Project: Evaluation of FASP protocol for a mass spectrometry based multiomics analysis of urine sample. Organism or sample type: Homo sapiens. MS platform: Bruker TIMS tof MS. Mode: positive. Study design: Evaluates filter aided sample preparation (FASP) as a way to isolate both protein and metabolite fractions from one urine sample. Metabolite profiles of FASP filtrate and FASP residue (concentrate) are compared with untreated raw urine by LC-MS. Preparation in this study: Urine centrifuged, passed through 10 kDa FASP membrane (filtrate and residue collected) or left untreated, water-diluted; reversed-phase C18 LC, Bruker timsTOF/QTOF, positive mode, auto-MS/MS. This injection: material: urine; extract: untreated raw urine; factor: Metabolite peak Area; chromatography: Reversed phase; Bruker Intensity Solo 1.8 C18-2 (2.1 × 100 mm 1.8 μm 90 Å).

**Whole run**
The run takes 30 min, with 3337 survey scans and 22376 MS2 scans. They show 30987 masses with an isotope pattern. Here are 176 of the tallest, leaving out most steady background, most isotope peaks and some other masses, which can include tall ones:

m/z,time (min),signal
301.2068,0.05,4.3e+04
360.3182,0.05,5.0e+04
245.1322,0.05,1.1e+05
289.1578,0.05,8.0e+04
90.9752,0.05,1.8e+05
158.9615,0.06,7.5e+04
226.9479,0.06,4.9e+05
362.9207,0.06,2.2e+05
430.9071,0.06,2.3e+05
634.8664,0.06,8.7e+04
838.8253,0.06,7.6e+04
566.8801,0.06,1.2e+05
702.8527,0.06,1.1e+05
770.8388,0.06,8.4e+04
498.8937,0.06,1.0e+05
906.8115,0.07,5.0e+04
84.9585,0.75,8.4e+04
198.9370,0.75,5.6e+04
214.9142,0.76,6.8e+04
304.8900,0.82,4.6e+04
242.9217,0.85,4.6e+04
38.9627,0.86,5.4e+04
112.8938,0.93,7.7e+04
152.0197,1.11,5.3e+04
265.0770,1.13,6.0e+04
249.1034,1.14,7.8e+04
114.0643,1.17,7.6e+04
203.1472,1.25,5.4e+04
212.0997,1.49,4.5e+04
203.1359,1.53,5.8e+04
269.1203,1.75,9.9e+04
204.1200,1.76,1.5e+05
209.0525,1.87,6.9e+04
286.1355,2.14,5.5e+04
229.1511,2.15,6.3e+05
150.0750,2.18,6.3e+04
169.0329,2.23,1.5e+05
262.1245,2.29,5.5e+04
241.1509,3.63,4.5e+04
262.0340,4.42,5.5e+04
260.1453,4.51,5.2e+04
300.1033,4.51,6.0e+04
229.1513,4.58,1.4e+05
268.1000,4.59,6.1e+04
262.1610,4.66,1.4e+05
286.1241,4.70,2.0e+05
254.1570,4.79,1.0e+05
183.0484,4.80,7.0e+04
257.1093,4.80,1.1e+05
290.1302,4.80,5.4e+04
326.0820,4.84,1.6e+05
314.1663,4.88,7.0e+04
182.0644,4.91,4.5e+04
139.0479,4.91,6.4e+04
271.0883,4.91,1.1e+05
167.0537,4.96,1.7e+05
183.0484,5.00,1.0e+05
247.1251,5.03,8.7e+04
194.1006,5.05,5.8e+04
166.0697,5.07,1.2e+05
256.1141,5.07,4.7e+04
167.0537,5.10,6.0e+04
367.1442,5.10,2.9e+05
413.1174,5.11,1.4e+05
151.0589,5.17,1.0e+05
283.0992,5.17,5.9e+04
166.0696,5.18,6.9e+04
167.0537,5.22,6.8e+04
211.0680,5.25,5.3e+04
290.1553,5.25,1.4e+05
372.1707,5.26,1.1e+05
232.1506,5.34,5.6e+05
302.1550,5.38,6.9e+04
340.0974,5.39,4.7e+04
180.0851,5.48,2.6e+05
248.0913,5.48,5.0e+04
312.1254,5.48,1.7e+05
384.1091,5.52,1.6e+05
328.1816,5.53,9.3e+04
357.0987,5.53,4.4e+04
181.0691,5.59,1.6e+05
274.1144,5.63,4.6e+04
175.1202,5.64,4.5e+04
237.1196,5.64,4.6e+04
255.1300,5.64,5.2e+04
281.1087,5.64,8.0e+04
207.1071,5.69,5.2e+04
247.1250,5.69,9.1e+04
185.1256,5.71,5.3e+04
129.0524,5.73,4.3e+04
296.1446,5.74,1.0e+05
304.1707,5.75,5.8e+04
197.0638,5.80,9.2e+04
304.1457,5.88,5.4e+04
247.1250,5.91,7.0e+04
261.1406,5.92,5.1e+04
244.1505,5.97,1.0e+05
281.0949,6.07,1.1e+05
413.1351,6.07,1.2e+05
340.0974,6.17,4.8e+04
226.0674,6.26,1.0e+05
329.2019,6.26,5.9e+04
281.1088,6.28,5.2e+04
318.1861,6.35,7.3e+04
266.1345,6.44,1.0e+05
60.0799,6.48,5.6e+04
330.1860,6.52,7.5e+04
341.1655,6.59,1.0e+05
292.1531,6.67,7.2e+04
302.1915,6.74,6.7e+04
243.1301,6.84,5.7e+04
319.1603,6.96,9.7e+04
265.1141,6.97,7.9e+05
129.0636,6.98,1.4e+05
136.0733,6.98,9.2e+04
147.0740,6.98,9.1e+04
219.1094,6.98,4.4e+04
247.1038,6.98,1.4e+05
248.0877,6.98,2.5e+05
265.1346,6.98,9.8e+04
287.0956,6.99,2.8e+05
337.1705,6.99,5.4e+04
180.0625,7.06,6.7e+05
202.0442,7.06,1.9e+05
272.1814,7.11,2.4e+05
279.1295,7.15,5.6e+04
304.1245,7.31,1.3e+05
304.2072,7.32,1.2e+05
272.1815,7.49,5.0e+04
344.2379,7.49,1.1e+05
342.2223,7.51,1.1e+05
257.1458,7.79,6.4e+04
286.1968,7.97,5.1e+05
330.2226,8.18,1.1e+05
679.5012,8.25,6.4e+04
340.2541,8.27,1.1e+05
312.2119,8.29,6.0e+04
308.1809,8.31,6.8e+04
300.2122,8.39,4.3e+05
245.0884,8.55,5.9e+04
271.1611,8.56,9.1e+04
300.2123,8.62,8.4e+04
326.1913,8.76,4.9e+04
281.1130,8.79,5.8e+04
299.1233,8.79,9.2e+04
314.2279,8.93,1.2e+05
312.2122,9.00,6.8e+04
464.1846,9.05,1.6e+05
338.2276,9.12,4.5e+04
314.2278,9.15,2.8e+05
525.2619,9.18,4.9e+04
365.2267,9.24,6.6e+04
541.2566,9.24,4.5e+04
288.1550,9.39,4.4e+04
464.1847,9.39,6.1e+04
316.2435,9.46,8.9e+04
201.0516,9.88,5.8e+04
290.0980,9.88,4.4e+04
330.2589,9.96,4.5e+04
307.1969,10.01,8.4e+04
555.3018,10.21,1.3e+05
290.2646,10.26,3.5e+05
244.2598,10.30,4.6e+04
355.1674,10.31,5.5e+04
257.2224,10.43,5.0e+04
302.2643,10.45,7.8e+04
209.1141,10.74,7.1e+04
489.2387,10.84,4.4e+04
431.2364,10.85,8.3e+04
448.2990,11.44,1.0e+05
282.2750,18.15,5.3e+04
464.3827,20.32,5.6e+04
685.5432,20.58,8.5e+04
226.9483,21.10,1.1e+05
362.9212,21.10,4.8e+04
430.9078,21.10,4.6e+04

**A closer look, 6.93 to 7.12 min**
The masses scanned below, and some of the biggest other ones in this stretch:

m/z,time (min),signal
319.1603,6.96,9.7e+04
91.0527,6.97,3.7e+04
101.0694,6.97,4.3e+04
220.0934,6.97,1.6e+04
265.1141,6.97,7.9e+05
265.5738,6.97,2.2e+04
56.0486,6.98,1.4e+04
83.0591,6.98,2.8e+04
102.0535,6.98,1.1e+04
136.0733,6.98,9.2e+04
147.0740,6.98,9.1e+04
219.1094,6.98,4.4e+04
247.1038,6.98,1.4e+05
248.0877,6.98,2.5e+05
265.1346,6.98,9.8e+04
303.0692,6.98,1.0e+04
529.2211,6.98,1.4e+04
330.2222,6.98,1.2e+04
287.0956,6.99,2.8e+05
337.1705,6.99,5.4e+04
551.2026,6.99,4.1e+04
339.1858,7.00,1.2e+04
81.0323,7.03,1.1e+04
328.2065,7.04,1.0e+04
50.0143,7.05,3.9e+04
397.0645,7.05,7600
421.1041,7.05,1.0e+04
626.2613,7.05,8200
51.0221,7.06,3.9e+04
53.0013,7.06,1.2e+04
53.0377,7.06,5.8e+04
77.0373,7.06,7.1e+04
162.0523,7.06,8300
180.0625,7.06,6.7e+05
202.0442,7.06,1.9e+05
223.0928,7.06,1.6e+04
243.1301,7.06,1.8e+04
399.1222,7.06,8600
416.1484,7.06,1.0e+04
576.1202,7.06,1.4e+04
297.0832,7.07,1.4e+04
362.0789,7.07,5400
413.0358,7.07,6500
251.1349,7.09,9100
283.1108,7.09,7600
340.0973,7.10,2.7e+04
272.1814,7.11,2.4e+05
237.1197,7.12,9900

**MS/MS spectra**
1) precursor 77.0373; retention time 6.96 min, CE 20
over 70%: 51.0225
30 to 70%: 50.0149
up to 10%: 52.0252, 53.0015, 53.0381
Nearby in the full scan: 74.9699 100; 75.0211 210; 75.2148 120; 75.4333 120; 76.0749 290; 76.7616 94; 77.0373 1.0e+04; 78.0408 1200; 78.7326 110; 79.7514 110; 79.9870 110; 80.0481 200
Best ion formula, uncertain: C6H5+. Possibly formed in the source.
Assigned peaks: m/z 51.0225 C4H3+ (loss of C2H2)

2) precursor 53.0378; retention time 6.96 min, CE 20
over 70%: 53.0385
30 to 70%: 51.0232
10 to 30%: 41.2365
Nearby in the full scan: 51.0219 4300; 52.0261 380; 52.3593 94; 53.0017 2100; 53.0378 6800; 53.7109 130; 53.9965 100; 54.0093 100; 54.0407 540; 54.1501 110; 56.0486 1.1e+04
Composition C4H5+; not identified further. Possibly formed in the source.

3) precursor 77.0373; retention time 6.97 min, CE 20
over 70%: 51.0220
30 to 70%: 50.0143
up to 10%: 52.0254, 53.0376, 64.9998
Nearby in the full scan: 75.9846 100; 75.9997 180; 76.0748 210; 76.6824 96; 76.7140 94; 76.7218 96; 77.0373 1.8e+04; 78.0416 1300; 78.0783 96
Composition C6H5+; not identified further. Possibly formed in the source.
Assigned peaks: m/z 51.0220 C4H3+ (loss of C2H2)

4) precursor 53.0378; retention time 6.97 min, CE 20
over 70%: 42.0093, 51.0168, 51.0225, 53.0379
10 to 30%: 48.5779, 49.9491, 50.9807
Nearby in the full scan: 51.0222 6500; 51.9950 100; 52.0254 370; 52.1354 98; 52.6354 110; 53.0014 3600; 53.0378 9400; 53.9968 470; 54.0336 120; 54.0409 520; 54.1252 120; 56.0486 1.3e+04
Composition C4H5+; not identified further. Possibly formed in the source.

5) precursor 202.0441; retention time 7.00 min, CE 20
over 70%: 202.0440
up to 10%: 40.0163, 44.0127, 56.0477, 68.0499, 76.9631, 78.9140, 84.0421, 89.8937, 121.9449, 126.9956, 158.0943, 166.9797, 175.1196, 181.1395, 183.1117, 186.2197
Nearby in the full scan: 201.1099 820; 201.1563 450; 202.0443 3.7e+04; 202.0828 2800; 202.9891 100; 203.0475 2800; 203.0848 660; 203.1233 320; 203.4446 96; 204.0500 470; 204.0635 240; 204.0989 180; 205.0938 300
Composition C9H9NNaO3+; not identified further. Another ion of the same compound would help confirm this.

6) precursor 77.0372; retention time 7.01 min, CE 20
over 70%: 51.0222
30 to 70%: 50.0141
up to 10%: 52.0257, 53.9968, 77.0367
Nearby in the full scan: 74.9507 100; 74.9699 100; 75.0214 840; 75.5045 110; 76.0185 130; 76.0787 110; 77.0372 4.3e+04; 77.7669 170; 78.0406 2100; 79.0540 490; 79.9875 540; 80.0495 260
Best ion formula, uncertain: C6H5+. Possibly formed in the source.
Assigned peaks: m/z 51.0222 C4H3+ (loss of C2H2); m/z 77.0367 precursor

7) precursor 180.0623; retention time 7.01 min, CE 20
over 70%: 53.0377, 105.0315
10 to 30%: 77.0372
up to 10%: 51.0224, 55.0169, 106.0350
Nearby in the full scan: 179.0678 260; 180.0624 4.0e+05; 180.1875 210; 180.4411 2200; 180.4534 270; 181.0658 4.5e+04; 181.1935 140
Composition C9H10NO3+; not identified further. Likely class: Benzene and substituted derivatives.
Assigned peaks: m/z 51.0224 C4H3+; m/z 53.0377 C4H5+; m/z 55.0169 C3H3O+; m/z 77.0372 C6H5+; m/z 105.0315 C7H5O+ (loss of C2H5NO2)

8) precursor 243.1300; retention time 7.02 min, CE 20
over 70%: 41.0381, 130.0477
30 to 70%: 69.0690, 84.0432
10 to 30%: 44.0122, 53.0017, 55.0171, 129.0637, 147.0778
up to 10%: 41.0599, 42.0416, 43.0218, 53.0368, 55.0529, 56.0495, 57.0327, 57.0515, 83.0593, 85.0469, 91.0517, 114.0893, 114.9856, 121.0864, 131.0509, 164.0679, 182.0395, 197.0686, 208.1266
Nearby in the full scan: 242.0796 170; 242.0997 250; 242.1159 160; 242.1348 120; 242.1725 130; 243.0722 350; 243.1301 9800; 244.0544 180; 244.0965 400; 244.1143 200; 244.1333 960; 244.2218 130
Likely formula C11H18N2O4 ([M+H]+, ion C11H19N2O4+).
Assigned peaks: m/z 41.0381 C3H5+; m/z 44.0122 CH2NO+; m/z 53.0017 C3HO+; m/z 53.0368 C4H5+; m/z 55.0171 C3H3O+; m/z 55.0529 C4H7+; m/z 56.0495 C3H6N+; m/z 57.0327 C3H5O+; m/z 69.0690 C5H9+; m/z 83.0593 C4H7N2+; m/z 84.0432 C4H6NO+; m/z 114.0893 C6H12NO+; m/z 121.0864 C5H13O3+; m/z 129.0637 C5H9N2O2+; m/z 130.0477 C5H8NO3+

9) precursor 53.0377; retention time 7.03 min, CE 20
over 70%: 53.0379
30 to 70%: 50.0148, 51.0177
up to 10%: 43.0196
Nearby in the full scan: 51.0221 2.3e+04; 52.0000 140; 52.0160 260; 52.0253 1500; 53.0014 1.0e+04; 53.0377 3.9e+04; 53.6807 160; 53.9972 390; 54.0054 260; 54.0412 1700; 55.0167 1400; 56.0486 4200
Comes out with scan 7, which has this ion among its fragments, so it may be a piece broken off in the ion source. From this scan alone: Best ion formula, uncertain: C4H5+. Possibly formed in the source.

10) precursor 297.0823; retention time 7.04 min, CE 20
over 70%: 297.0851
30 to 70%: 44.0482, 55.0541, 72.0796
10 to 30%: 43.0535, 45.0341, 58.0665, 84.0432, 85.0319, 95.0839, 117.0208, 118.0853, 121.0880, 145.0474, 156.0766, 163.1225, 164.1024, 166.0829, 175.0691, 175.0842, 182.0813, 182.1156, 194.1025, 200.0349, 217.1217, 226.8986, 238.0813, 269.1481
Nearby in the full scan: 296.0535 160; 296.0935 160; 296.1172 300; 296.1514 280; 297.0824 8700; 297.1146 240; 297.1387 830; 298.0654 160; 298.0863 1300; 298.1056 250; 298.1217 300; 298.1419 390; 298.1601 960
Precursor loses C6H12O6 to 117.0208. Small ions: 118.0853 C5H12NO2+, 72.0796 C4H10N+, 58.0665 C3H8N+, 55.0541 C4H7+, 45.0341 C2H5O+, 44.0482 C2H6N+, 43.0535 C3H7+.

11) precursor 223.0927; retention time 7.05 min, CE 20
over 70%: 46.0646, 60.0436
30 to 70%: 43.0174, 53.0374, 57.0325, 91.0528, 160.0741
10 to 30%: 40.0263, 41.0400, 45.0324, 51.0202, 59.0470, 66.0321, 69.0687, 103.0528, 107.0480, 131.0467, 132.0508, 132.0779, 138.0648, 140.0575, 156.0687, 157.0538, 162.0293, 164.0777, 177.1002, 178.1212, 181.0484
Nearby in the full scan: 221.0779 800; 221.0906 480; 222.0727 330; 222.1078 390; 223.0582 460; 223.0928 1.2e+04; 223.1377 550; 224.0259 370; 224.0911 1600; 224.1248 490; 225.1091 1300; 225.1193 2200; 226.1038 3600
Composition C12H15O4+; not identified further. A better scan would help confirm this.

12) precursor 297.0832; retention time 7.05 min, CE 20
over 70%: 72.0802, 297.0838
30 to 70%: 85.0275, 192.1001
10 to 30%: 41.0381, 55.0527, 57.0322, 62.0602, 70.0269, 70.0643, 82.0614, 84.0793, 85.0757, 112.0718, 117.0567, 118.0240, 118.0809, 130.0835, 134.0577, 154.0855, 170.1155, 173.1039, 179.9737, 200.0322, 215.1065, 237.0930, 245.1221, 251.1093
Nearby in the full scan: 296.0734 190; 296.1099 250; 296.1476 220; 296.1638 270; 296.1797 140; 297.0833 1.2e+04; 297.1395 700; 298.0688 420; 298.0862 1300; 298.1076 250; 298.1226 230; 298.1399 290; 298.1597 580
Small ions: 85.0757 C4H9N2+, 84.0793 C5H10N+, 72.0802 C4H10N+, 70.0643 C4H8N+, 70.0269 C3H4NO+, 62.0602 C2H8NO+, 57.0322 C3H5O+, 55.0527 C4H7+, 41.0381 C3H5+. Often a marker: 84.0793 (lysine or pipecolate immonium), 70.0643 (proline immonium); isomers are possible.

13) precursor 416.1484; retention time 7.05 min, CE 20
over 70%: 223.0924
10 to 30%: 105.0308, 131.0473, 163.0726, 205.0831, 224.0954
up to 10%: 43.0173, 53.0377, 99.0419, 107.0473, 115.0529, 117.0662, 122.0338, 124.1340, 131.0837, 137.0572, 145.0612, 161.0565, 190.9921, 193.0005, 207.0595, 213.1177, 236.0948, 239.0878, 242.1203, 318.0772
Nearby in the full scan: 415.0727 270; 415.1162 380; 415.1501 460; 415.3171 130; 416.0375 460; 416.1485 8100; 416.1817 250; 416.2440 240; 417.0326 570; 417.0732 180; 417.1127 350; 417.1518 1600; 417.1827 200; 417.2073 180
Composition C18H26NO10+; not identified further. A better scan would help confirm this. Much of the strong signal is not assigned to this ion.

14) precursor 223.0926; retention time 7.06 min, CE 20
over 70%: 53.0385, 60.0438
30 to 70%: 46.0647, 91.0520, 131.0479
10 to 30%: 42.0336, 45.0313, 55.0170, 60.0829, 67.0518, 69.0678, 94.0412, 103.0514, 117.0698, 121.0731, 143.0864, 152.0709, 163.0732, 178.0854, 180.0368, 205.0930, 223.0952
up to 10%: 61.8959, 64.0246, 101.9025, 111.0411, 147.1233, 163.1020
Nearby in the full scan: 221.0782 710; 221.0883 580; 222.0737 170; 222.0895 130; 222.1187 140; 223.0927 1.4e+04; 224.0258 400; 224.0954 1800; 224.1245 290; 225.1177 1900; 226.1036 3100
Composition C12H15O4+; not identified further. A better scan would help confirm this. Much of the strong signal is not assigned to this ion.

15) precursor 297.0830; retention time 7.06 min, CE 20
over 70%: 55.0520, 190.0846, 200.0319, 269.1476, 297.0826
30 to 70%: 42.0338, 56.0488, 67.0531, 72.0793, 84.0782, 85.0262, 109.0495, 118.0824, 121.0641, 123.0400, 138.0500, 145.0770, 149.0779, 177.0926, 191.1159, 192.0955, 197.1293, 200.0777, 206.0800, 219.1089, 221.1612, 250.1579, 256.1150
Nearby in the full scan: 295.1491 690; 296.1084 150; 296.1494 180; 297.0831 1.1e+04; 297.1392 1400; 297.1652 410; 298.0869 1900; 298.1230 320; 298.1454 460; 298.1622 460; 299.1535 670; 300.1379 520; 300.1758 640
Small ions: 72.0793 C4H10N+, 56.0488 C3H6N+, 42.0338 C2H4N+.

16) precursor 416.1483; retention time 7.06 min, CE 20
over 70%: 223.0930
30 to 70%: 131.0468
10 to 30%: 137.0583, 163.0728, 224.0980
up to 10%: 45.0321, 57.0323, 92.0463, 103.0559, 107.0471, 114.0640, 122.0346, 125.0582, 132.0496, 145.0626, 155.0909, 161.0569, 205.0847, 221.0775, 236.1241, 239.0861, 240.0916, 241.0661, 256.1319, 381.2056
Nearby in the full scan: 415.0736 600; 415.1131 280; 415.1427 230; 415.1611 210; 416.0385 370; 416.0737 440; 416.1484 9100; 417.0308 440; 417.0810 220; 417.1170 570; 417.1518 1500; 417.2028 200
Likely formula C18H22O10 ([M+NH4]+, ion C18H26NO10+). A better scan would help confirm this.
Candidates for C18H22O10 [M+NH4]+, with the chance of each: 0.20 COc1cc(CC2CCC(=O)O2)ccc1OC1OC(C(=O)O)C(O)C(O)C1O; 0.06 COc1ccc(CC2CCC(=O)O2)cc1OC1OC(C(=O)O)C(O)C(O)C1O; 0.74 none of these
Assigned peaks: m/z 45.0321 C2H5O+; m/z 57.0323 C3H5O+; m/z 131.0468 C9H7O+; m/z 137.0583 C8H9O2+; m/z 163.0728 C10H11O2+; m/z 205.0847 C12H13O3+; m/z 223.0930 C12H15O4+

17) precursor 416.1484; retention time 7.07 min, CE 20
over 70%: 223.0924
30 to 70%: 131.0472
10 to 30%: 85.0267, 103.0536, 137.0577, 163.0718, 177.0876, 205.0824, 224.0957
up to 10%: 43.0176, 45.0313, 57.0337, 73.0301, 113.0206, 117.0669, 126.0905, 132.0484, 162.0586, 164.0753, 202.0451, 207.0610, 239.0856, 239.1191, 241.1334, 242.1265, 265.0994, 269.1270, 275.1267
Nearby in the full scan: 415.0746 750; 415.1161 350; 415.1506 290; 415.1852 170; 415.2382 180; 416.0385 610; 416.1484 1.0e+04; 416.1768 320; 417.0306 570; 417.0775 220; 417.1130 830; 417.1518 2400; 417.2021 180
Composition C18H26NO10+; not identified further. A better scan would help confirm this. Much of the strong signal is not assigned to this ion.

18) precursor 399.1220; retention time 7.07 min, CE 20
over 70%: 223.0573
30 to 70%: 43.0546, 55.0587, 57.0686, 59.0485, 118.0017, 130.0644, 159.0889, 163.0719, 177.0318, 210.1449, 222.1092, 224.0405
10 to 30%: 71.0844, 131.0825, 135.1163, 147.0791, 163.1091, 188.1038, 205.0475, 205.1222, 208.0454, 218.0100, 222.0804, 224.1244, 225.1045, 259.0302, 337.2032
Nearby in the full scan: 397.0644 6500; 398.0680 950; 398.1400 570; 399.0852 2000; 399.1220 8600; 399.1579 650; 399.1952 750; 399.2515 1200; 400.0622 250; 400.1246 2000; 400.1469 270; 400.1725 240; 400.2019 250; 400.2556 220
Small ions: 71.0844 C5H11+, 59.0485 C3H7O+, 57.0686 C4H9+, 43.0546 C3H7+.

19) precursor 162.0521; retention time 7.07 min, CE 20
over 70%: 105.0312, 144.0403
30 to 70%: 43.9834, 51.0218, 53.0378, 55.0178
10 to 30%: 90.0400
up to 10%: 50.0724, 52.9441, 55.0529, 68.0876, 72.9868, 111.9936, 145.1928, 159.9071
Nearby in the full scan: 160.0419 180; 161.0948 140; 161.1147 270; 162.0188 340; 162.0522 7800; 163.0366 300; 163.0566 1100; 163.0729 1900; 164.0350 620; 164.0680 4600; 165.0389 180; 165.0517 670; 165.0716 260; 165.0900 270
Best ion formula, uncertain: C9H8NO2+. A better scan would help confirm this.
Assigned peaks: m/z 51.0218 C4H3+; m/z 53.0378 C4H5+; m/z 55.0178 C3H3O+; m/z 105.0312 C7H5O+ (loss of C2H3NO)

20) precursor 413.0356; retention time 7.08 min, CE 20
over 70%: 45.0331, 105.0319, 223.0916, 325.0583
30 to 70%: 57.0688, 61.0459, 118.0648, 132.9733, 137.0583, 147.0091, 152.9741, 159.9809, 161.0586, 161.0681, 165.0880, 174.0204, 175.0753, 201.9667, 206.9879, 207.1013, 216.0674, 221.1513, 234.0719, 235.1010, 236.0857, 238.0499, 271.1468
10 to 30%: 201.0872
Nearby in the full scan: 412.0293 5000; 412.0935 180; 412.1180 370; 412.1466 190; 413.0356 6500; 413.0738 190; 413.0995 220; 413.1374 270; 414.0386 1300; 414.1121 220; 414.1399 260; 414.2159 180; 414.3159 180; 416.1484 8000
Small ions: 57.0688 C4H9+, 45.0331 C2H5O+.

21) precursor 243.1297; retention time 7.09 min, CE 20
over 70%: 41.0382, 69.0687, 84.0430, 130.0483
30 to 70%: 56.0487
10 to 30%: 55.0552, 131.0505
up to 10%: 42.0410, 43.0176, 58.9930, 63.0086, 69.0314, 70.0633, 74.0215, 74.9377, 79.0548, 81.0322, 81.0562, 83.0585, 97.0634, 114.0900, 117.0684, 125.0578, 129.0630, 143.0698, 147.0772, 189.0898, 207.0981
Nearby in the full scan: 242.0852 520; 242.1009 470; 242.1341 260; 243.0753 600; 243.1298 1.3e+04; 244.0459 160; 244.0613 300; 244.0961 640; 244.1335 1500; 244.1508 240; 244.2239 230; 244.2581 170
Likely formula C11H18N2O4 ([M+H]+, ion C11H19N2O4+).
Assigned peaks: m/z 41.0382 C3H5+; m/z 43.0176 C2H3O+; m/z 55.0552 C4H7+; m/z 56.0487 C3H6N+; m/z 63.0086 CH3O3+; m/z 69.0687 C5H9+; m/z 70.0633 C4H8N+; m/z 74.0215 C2H4NO2+; m/z 79.0548 C6H7+; m/z 81.0322 C5H5O+; m/z 83.0585 C4H7N2+; m/z 84.0430 C4H6NO+; m/z 97.0634 C6H9O+; m/z 114.0900 C6H12NO+; m/z 117.0684 C9H9+; m/z 125.0578 C7H9O2+; m/z 130.0483 C5H8NO3+; m/z 143.0698 C7H11O3+; m/z 147.0772 C5H11N2O3+ (loss of C6H8O)

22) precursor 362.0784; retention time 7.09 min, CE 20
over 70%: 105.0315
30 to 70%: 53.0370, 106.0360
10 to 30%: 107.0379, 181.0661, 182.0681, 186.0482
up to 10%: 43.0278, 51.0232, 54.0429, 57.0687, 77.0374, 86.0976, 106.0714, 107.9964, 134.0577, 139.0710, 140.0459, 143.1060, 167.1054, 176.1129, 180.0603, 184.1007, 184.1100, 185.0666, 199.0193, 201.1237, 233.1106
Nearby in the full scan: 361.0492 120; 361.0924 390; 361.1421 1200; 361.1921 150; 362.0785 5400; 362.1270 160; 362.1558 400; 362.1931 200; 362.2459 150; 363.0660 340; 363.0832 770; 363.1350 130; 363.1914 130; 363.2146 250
Best ion formula, uncertain: C15H17NNaO8+. Another ion of the same compound would help confirm this.
Assigned peaks: m/z 51.0232 C4H3+; m/z 86.0976 C5H12N+; m/z 139.0710 C6H12NaO2+; m/z 180.0603 C7H11NNaO3+; m/z 199.0193 C6H8NaO6+

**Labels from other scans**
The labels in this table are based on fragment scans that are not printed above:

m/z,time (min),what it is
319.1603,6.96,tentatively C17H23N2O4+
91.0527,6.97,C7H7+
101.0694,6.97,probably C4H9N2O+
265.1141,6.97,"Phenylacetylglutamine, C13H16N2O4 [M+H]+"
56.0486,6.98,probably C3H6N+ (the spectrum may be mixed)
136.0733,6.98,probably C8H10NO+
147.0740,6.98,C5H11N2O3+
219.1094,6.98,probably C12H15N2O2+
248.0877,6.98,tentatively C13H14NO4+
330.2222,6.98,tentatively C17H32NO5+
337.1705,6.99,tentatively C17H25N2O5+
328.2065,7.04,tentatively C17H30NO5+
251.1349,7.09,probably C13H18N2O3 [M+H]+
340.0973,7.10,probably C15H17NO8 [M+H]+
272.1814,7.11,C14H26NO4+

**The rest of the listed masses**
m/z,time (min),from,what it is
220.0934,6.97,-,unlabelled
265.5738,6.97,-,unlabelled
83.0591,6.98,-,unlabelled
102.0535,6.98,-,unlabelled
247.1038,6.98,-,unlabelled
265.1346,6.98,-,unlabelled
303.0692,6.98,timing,probably [M+K]+ of the molecule that gives 265.1141 (Phenylacetylglutamine)
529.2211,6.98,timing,probably [2M+H]+ of the molecule that gives 265.1141 (Phenylacetylglutamine)
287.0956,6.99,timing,probably [M+Na]+ of the molecule that gives 265.1141 (Phenylacetylglutamine)
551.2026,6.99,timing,probably [2M+Na]+ of the molecule that gives 265.1141 (Phenylacetylglutamine)
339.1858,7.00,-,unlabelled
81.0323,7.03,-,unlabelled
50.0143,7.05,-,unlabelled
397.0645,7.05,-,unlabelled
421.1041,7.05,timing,probably [M+Na]+ of the molecule that gives 416.1484 (C18H22O10)
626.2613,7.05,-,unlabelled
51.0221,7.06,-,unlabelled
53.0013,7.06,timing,probably an in-source fragment of the molecule that gives 243.1301 (C11H18N2O4)
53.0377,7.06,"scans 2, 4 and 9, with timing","C4H5+, probably an in-source fragment of the molecule that gives 180.0625 (C9H10NO3+)"
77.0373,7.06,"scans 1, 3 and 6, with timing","C6H5+, probably an in-source fragment of the molecule that gives 180.0625 (C9H10NO3+)"
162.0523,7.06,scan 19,tentatively C9H8NO2+
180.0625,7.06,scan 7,C9H10NO3+
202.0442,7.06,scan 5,probably C9H9NNaO3+
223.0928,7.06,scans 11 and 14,probably C12H15O4+
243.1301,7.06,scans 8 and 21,probably C11H18N2O4 [M+H]+
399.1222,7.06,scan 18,unlabelled
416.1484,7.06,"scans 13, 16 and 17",probably C18H22O10 [M+NH4]+
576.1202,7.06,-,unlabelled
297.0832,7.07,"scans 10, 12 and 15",unlabelled
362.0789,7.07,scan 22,tentatively C15H17NNaO8+
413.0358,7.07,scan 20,unlabelled
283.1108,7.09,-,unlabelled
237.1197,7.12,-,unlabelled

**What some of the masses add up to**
- At 6.97 min, 5 masses probably come from one molecule, Phenylacetylglutamine (C13H16N2O4): 265.1141 [M+H]+, 287.0956 [M+Na]+, 303.0692 [M+K]+, 529.2211 [2M+H]+ and 551.2026 [2M+Na]+.
- At 7.06 min, 2 masses probably come from one molecule, C11H18N2O4: 243.1301 [M+H]+ and 53.0013 fragment.
- At 7.06 min, 2 masses probably come from one molecule, C18H22O10: 416.1484 [M+NH4]+ and 421.1041 [M+Na]+.